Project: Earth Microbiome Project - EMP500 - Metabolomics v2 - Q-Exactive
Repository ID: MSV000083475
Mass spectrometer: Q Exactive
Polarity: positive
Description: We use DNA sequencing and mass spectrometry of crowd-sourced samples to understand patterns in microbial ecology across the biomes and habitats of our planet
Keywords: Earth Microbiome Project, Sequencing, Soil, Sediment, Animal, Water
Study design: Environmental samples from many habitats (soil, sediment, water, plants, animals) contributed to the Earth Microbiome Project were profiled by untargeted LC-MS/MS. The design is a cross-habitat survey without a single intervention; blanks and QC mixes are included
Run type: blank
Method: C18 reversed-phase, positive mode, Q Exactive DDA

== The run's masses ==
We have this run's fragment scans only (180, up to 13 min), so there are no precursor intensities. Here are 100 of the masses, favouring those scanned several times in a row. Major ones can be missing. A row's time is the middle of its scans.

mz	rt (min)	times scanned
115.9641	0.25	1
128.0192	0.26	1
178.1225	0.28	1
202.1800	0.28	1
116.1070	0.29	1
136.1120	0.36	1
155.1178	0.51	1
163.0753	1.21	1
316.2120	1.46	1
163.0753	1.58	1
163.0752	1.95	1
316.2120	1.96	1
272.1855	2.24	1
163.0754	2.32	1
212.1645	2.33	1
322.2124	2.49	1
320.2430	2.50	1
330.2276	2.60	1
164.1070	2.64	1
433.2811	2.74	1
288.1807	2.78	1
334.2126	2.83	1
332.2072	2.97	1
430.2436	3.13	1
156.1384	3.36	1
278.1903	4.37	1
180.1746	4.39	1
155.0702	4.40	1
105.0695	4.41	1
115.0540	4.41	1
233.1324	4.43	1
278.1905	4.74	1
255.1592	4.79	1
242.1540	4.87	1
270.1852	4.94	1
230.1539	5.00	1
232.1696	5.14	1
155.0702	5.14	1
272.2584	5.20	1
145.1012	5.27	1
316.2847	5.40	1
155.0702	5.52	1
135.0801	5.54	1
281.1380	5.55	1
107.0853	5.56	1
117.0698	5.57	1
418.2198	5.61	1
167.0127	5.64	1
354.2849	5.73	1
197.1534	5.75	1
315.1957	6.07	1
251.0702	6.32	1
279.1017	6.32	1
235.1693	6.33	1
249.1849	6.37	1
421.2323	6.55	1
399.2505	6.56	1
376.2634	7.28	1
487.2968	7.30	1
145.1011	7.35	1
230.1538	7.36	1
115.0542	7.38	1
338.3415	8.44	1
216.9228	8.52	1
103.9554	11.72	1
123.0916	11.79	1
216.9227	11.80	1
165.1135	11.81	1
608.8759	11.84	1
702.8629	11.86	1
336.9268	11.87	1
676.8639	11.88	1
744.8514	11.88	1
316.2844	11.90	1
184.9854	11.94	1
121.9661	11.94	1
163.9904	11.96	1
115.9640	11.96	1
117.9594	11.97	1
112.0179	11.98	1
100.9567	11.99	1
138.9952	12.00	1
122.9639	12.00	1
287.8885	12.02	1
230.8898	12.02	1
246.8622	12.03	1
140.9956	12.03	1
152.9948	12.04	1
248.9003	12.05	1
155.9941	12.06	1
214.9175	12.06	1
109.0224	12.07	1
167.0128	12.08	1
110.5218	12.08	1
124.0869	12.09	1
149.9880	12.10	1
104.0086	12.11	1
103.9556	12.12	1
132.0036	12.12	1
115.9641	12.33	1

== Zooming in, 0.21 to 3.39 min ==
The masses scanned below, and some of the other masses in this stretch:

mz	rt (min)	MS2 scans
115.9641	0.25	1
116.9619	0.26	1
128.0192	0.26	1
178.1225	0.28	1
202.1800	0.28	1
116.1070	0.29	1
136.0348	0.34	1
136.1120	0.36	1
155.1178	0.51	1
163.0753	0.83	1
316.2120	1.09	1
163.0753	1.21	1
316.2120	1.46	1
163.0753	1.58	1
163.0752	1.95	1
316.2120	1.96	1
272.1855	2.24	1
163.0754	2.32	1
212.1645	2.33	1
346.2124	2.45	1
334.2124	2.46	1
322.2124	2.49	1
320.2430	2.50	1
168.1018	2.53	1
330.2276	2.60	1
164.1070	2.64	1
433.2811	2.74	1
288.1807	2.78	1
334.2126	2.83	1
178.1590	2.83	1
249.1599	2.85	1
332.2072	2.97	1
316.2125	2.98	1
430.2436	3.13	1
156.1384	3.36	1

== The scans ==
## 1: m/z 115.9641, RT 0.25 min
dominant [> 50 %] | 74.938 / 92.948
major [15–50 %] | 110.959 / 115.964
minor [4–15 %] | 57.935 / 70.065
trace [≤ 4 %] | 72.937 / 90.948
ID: Reads as inorganic or metal-containing ion. Confidence 0.80.

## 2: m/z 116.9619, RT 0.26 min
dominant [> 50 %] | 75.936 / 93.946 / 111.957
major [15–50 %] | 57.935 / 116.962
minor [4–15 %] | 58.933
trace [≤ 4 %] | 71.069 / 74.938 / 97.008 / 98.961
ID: Reads as inorganic or metal-containing ion. Confidence 0.80.

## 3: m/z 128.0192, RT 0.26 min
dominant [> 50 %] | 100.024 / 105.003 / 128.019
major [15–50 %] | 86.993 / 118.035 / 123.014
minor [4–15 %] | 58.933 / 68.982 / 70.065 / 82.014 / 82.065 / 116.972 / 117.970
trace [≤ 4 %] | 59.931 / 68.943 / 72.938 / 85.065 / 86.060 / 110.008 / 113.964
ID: Reads as magnesium adduct ion (MgC3H6NO3+). Confidence 0.73.

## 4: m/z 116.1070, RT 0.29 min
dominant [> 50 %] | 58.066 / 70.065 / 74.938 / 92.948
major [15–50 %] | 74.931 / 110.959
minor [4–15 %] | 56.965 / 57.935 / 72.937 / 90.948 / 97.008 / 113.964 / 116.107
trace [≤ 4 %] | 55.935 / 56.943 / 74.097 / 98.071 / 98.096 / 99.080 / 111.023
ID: Ion formula C6H14NO+; adduct and structure open. A better scan would help confirm this. Much of the strong signal is not assigned to this ion.

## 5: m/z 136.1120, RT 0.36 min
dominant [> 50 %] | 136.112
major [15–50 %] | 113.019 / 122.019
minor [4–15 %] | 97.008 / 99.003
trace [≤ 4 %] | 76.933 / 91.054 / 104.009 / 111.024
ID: Ion formula C9H14N+; adduct and structure open.

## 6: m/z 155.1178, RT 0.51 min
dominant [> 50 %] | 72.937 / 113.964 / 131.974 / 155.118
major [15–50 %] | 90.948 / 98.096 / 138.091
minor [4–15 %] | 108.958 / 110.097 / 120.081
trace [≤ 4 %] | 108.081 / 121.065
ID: Ion formula probably C8H15N2O+. Much of the strong signal is not assigned to this ion.

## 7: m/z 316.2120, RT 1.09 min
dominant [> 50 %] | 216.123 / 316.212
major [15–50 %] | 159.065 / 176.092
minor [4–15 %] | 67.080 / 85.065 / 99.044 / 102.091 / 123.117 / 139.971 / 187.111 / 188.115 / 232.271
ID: Tentatively COC(=O)CCC(=O)OCCN1C(C)(C)CC(O)CC1(C)C (C16H29NO5, [M+H]+). Confidence 0.63.
Chance of each structure for C16H29NO5 [M+H]+:
- COC(=O)CCC(=O)OCCN1C(C)(C)CC(O)CC1(C)C: 0.63
- C=C(CC(=O)OC)OOCCN1C(C)(C)CC(O)CC1(C)C: 0.06
- COC(=O)CCC(=O)OCCN1C(C)(C)CCC(O)C1(C)C: 0.03
- none of these: 0.28
Peak assignments:
- 85.065 = C5H9O+
- 99.044 = C5H7O2+
- 102.091 = C5H12NO+
- 123.117 = C9H15+ (C7H15NO5 lost)
- 159.065 = C7H11O4+ (C9H19NO lost)
- 176.092 = C7H14NO4+ (C9H16O lost)
- 187.111 = C13H15O+
- 216.123 = C10H18NO4+ (C6H12O lost)
- 316.212 = C16H30NO5+ (precursor)

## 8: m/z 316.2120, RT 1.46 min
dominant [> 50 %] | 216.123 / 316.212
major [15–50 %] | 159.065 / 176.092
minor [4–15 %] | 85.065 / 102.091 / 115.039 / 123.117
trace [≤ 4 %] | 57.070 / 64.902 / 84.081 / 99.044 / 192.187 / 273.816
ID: Tentatively COC(=O)CCC(=O)OCCN1C(C)(C)CC(O)CC1(C)C (C16H29NO5, [M+H]+). Confidence 0.65.
Chance of each structure for C16H29NO5 [M+H]+:
- COC(=O)CCC(=O)OCCN1C(C)(C)CC(O)CC1(C)C: 0.65
- C=C(CC(=O)OC)OOCCN1C(C)(C)CC(O)CC1(C)C: 0.06
- COC(=O)CCC(=O)OCCN1C(C)(C)CCC(O)C1(C)C: 0.03
- none of these: 0.26
Peak assignments:
- 84.081 = C5H10N+
- 85.065 = C5H9O+
- 102.091 = C5H12NO+
- 115.039 = C5H7O3+
- 123.117 = C9H15+ (C7H15NO5 lost)
- 159.065 = C7H11O4+ (C9H19NO lost)
- 176.092 = C7H14NO4+ (C9H16O lost)
- 216.123 = C10H18NO4+ (C6H12O lost)
- 316.212 = C16H30NO5+ (precursor)

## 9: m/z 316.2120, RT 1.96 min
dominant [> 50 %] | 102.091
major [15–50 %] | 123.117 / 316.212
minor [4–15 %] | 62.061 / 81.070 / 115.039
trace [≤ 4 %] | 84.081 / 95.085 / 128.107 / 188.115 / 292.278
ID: Likely formula C16H29NO5 ([M+H]+, ion C16H30NO5+). Confidence 0.90. Class: Fatty Acyls.
Chance of each structure for C16H29NO5 [M+H]+:
- COC(=O)CCC(=O)OCCN1C(C)(C)CC(O)CC1(C)C: 0.11
- CC1(C)CC(OC(=O)CCCC(=O)O)CC(C)(C)N1CCO (in silico): 0.03
- COC(=O)CCC(=O)OC1CC(C)(C)N(CCO)C(C)(C)C1 (in silico): 0.03
- none of these: 0.83
Peak assignments:
- 62.061 = C2H8NO+
- 81.070 = C6H9+
- 102.091 = C5H12NO+
- 115.039 = C5H7O3+
- 123.117 = C9H15+ (C7H15NO5 lost)
- 316.212 = C16H30NO5+ (precursor)

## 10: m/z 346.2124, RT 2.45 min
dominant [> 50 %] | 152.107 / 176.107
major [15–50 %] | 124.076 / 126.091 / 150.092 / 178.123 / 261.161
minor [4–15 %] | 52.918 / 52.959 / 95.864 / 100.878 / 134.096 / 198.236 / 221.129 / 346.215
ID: Ion formula probably C19H28N3O3+. Confidence 0.60.
Peak assignments:
- 124.076 = C7H10NO+
- 126.091 = C7H12NO+
- 134.096 = C9H12N+
- 150.092 = C9H12NO+ (C10H16N2O2 lost)
- 152.107 = C9H14NO+ (C10H14N2O2 lost)
- 176.107 = C11H14NO+ (C8H14N2O2 lost)
- 178.123 = C11H16NO+ (C8H12N2O2 lost)
- 221.129 = C12H17N2O2+ (C7H11NO lost)
- 346.215 = C19H28N3O3+ (precursor)

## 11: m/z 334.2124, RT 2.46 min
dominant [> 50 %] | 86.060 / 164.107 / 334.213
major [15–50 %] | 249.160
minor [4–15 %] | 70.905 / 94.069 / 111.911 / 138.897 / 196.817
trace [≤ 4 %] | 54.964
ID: Likely formula C18H27N3O3 ([M+H]+, ion C18H28N3O3+). Confidence 0.82.
Peak assignments:
- 86.060 = C4H8NO+
- 164.107 = C10H14NO+ (C8H14N2O2 lost)
- 249.160 = C14H21N2O2+ (C4H7NO lost)
- 334.213 = C18H28N3O3+ (precursor)

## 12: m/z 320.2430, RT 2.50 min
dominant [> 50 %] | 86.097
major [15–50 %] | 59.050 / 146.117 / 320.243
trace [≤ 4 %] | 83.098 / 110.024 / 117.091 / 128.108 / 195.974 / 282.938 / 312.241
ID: Tentative formulas, best first: C16H34NO5+, score 0.86. By mass alone: 146.117 C7H16NO2+, 86.097 C5H12N+, 59.050 C3H7O+. Often a marker: 86.097 (leucine or isoleucine immonium); isomers are possible.

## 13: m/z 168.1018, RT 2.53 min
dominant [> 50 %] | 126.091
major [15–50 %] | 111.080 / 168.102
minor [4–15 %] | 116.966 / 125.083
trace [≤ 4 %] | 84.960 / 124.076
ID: Ion formula C9H14NO2+; adduct and structure open. Confidence 0.99.
Peak assignments:
- 111.080 = C7H11O+ (C2H3NO lost)
- 126.091 = C7H12NO+ (C2H2O lost)
- 168.102 = C9H14NO2+ (precursor)

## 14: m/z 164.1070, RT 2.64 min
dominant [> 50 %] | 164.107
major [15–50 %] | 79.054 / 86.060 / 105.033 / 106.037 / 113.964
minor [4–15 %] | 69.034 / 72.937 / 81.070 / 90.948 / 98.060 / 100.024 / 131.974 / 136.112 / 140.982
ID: Likely formula C10H13NO ([M+H]+, ion C10H14NO+). Confidence 0.75.
Chance of each structure for C10H13NO [M+H]+:
- N-Propylbenzamide, CCCNC(=O)c1ccccc1: 0.23
- 1-cyclohexa-1,5-dien-1-ylpyrrolidin-2-one, O=C1CCCN1C1=CCCC=C1: 0.04
- none of these: 0.73
Peak assignments:
- 69.034 = C4H5O+ (C6H9N lost)
- 79.054 = C6H7+ (C4H7NO lost)
- 81.070 = C6H9+ (C4H5NO lost)
- 86.060 = C4H8NO+ (C6H6 lost)
- 98.060 = C5H8NO+ (C5H6 lost)
- 105.033 = C7H5O+ (C3H9N lost)
- 136.112 = C9H14N+ (CO lost)
- 164.107 = C10H14NO+ (precursor)

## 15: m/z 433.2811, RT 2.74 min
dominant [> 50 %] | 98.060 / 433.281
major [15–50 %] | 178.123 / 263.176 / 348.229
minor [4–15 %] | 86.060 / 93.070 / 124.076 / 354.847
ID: Likely O=C1CCCN1CCC(CC(CCN1CCCC1=O)N1CCCC1=O)N1CCCC1=O (C23H36N4O4, [M+H]+). Confidence 0.70.
Chance of each structure for C23H36N4O4 [M+H]+:
- O=C1CCCN1CCC(CC(CCN1CCCC1=O)N1CCCC1=O)N1CCCC1=O: 0.70
- none of these: 0.30
Peak assignments:
- 86.060 = C4H8NO+
- 93.070 = C7H9+
- 98.060 = C5H8NO+
- 124.076 = C7H10NO+
- 178.123 = C11H16NO+
- 263.176 = C15H23N2O2+ (C8H14N2O2 lost)
- 433.281 = C23H37N4O4+ (precursor)

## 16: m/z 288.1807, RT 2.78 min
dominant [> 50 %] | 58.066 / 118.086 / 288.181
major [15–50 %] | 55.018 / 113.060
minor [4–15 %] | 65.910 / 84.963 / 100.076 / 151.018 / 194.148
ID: Ion formula probably C14H26NO5+. Confidence 0.68.
Peak assignments:
- 55.018 = C3H3O+
- 58.066 = C3H8N+
- 100.076 = C5H10NO+ (C9H16O4 lost)
- 113.060 = C6H9O2+ (C8H17NO3 lost)
- 118.086 = C5H12NO2+ (C9H14O3 lost)
- 288.181 = C14H26NO5+ (precursor)

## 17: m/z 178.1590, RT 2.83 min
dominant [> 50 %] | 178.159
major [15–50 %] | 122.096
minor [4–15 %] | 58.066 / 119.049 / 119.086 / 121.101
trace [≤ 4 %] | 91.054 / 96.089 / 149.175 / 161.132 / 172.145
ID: Likely formula C12H19N ([M+H]+, ion C12H20N+). Confidence 0.81.
Peak assignments:
- 58.066 = C3H8N+ (C9H12 lost)
- 91.054 = C7H7+ (C5H13N lost)
- 119.086 = C9H11+ (C3H9N lost)
- 121.101 = C9H13+ (C3H7N lost)
- 122.096 = C8H12N+ (C4H8 lost)
- 161.132 = C12H17+ (NH3 lost)
- 178.159 = C12H20N+ (precursor)

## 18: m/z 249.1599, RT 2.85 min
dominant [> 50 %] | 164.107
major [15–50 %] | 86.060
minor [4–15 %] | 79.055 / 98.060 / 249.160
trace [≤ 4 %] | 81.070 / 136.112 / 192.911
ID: Likely formula C14H20N2O2 ([M+H]+, ion C14H21N2O2+). Confidence 0.84.
Peak assignments:
- 79.055 = C6H7+ (C8H14N2O2 lost)
- 86.060 = C4H8NO+ (C10H13NO lost)
- 98.060 = C5H8NO+ (C9H13NO lost)
- 164.107 = C10H14NO+ (C4H7NO lost)
- 249.160 = C14H21N2O2+ (precursor)

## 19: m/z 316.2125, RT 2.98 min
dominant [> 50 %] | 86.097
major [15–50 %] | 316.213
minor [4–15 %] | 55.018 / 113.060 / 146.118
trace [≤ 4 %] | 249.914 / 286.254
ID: Likely formula C16H29NO5 ([M+H]+, ion C16H30NO5+). Confidence 0.73. Class: Carboxylic acids and derivatives. A better scan would help confirm this.
Peak assignments:
- 55.018 = C3H3O+
- 86.097 = C5H12N+
- 113.060 = C6H9O2+
- 146.118 = C7H16NO2+ (C9H14O3 lost)
- 316.213 = C16H30NO5+ (precursor)

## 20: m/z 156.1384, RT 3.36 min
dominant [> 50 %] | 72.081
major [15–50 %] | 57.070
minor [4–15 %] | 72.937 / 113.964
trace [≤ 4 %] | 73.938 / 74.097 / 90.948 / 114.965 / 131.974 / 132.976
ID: Likely formula C9H17NO ([M+H]+, ion C9H18NO+). Confidence 0.72.
Peak assignments:
- 57.070 = C4H9+ (C5H9NO lost)
- 72.081 = C4H10N+ (C5H8O lost)

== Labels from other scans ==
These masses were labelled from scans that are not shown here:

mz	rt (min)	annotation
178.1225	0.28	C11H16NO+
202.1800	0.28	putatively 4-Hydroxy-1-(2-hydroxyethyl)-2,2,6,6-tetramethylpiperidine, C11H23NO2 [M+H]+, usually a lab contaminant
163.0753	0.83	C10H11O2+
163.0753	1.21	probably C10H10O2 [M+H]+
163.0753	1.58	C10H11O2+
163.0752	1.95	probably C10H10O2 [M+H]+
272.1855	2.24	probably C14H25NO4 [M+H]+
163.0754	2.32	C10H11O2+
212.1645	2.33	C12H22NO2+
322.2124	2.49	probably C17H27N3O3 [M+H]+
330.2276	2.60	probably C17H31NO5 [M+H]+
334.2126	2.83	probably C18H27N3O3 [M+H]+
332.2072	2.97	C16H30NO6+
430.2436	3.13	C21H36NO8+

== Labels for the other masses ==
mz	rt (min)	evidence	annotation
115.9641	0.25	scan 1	probably an inorganic or metal-containing ion
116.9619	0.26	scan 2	probably an inorganic or metal-containing ion
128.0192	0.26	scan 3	probably a magnesium adduct ion
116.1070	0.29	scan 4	probably C6H14NO+ (the spectrum may be mixed)
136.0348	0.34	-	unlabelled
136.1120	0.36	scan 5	probably C9H14N+
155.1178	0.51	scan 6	tentatively C8H15N2O+ (the spectrum may be mixed)
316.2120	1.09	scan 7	tentatively COC(=O)CCC(=O)OCCN1C(C)(C)CC(O)CC1(C)C, C16H29NO5 [M+H]+, usually a lab contaminant
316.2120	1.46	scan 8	tentatively COC(=O)CCC(=O)OCCN1C(C)(C)CC(O)CC1(C)C, C16H29NO5 [M+H]+, usually a lab contaminant
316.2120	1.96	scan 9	probably C16H29NO5 [M+H]+
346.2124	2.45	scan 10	tentatively C19H28N3O3+
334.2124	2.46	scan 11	probably C18H27N3O3 [M+H]+
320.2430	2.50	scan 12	unlabelled
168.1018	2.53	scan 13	C9H14NO2+
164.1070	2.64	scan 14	probably C10H13NO [M+H]+
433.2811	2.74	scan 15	likely O=C1CCCN1CCC(CC(CCN1CCCC1=O)N1CCCC1=O)N1CCCC1=O, C23H36N4O4 [M+H]+, usually a lab contaminant
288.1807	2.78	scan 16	tentatively C14H26NO5+
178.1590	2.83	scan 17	probably C12H19N [M+H]+
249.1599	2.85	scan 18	probably C14H20N2O2 [M+H]+
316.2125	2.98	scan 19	probably C16H29NO5 [M+H]+
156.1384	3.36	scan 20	probably C9H17NO [M+H]+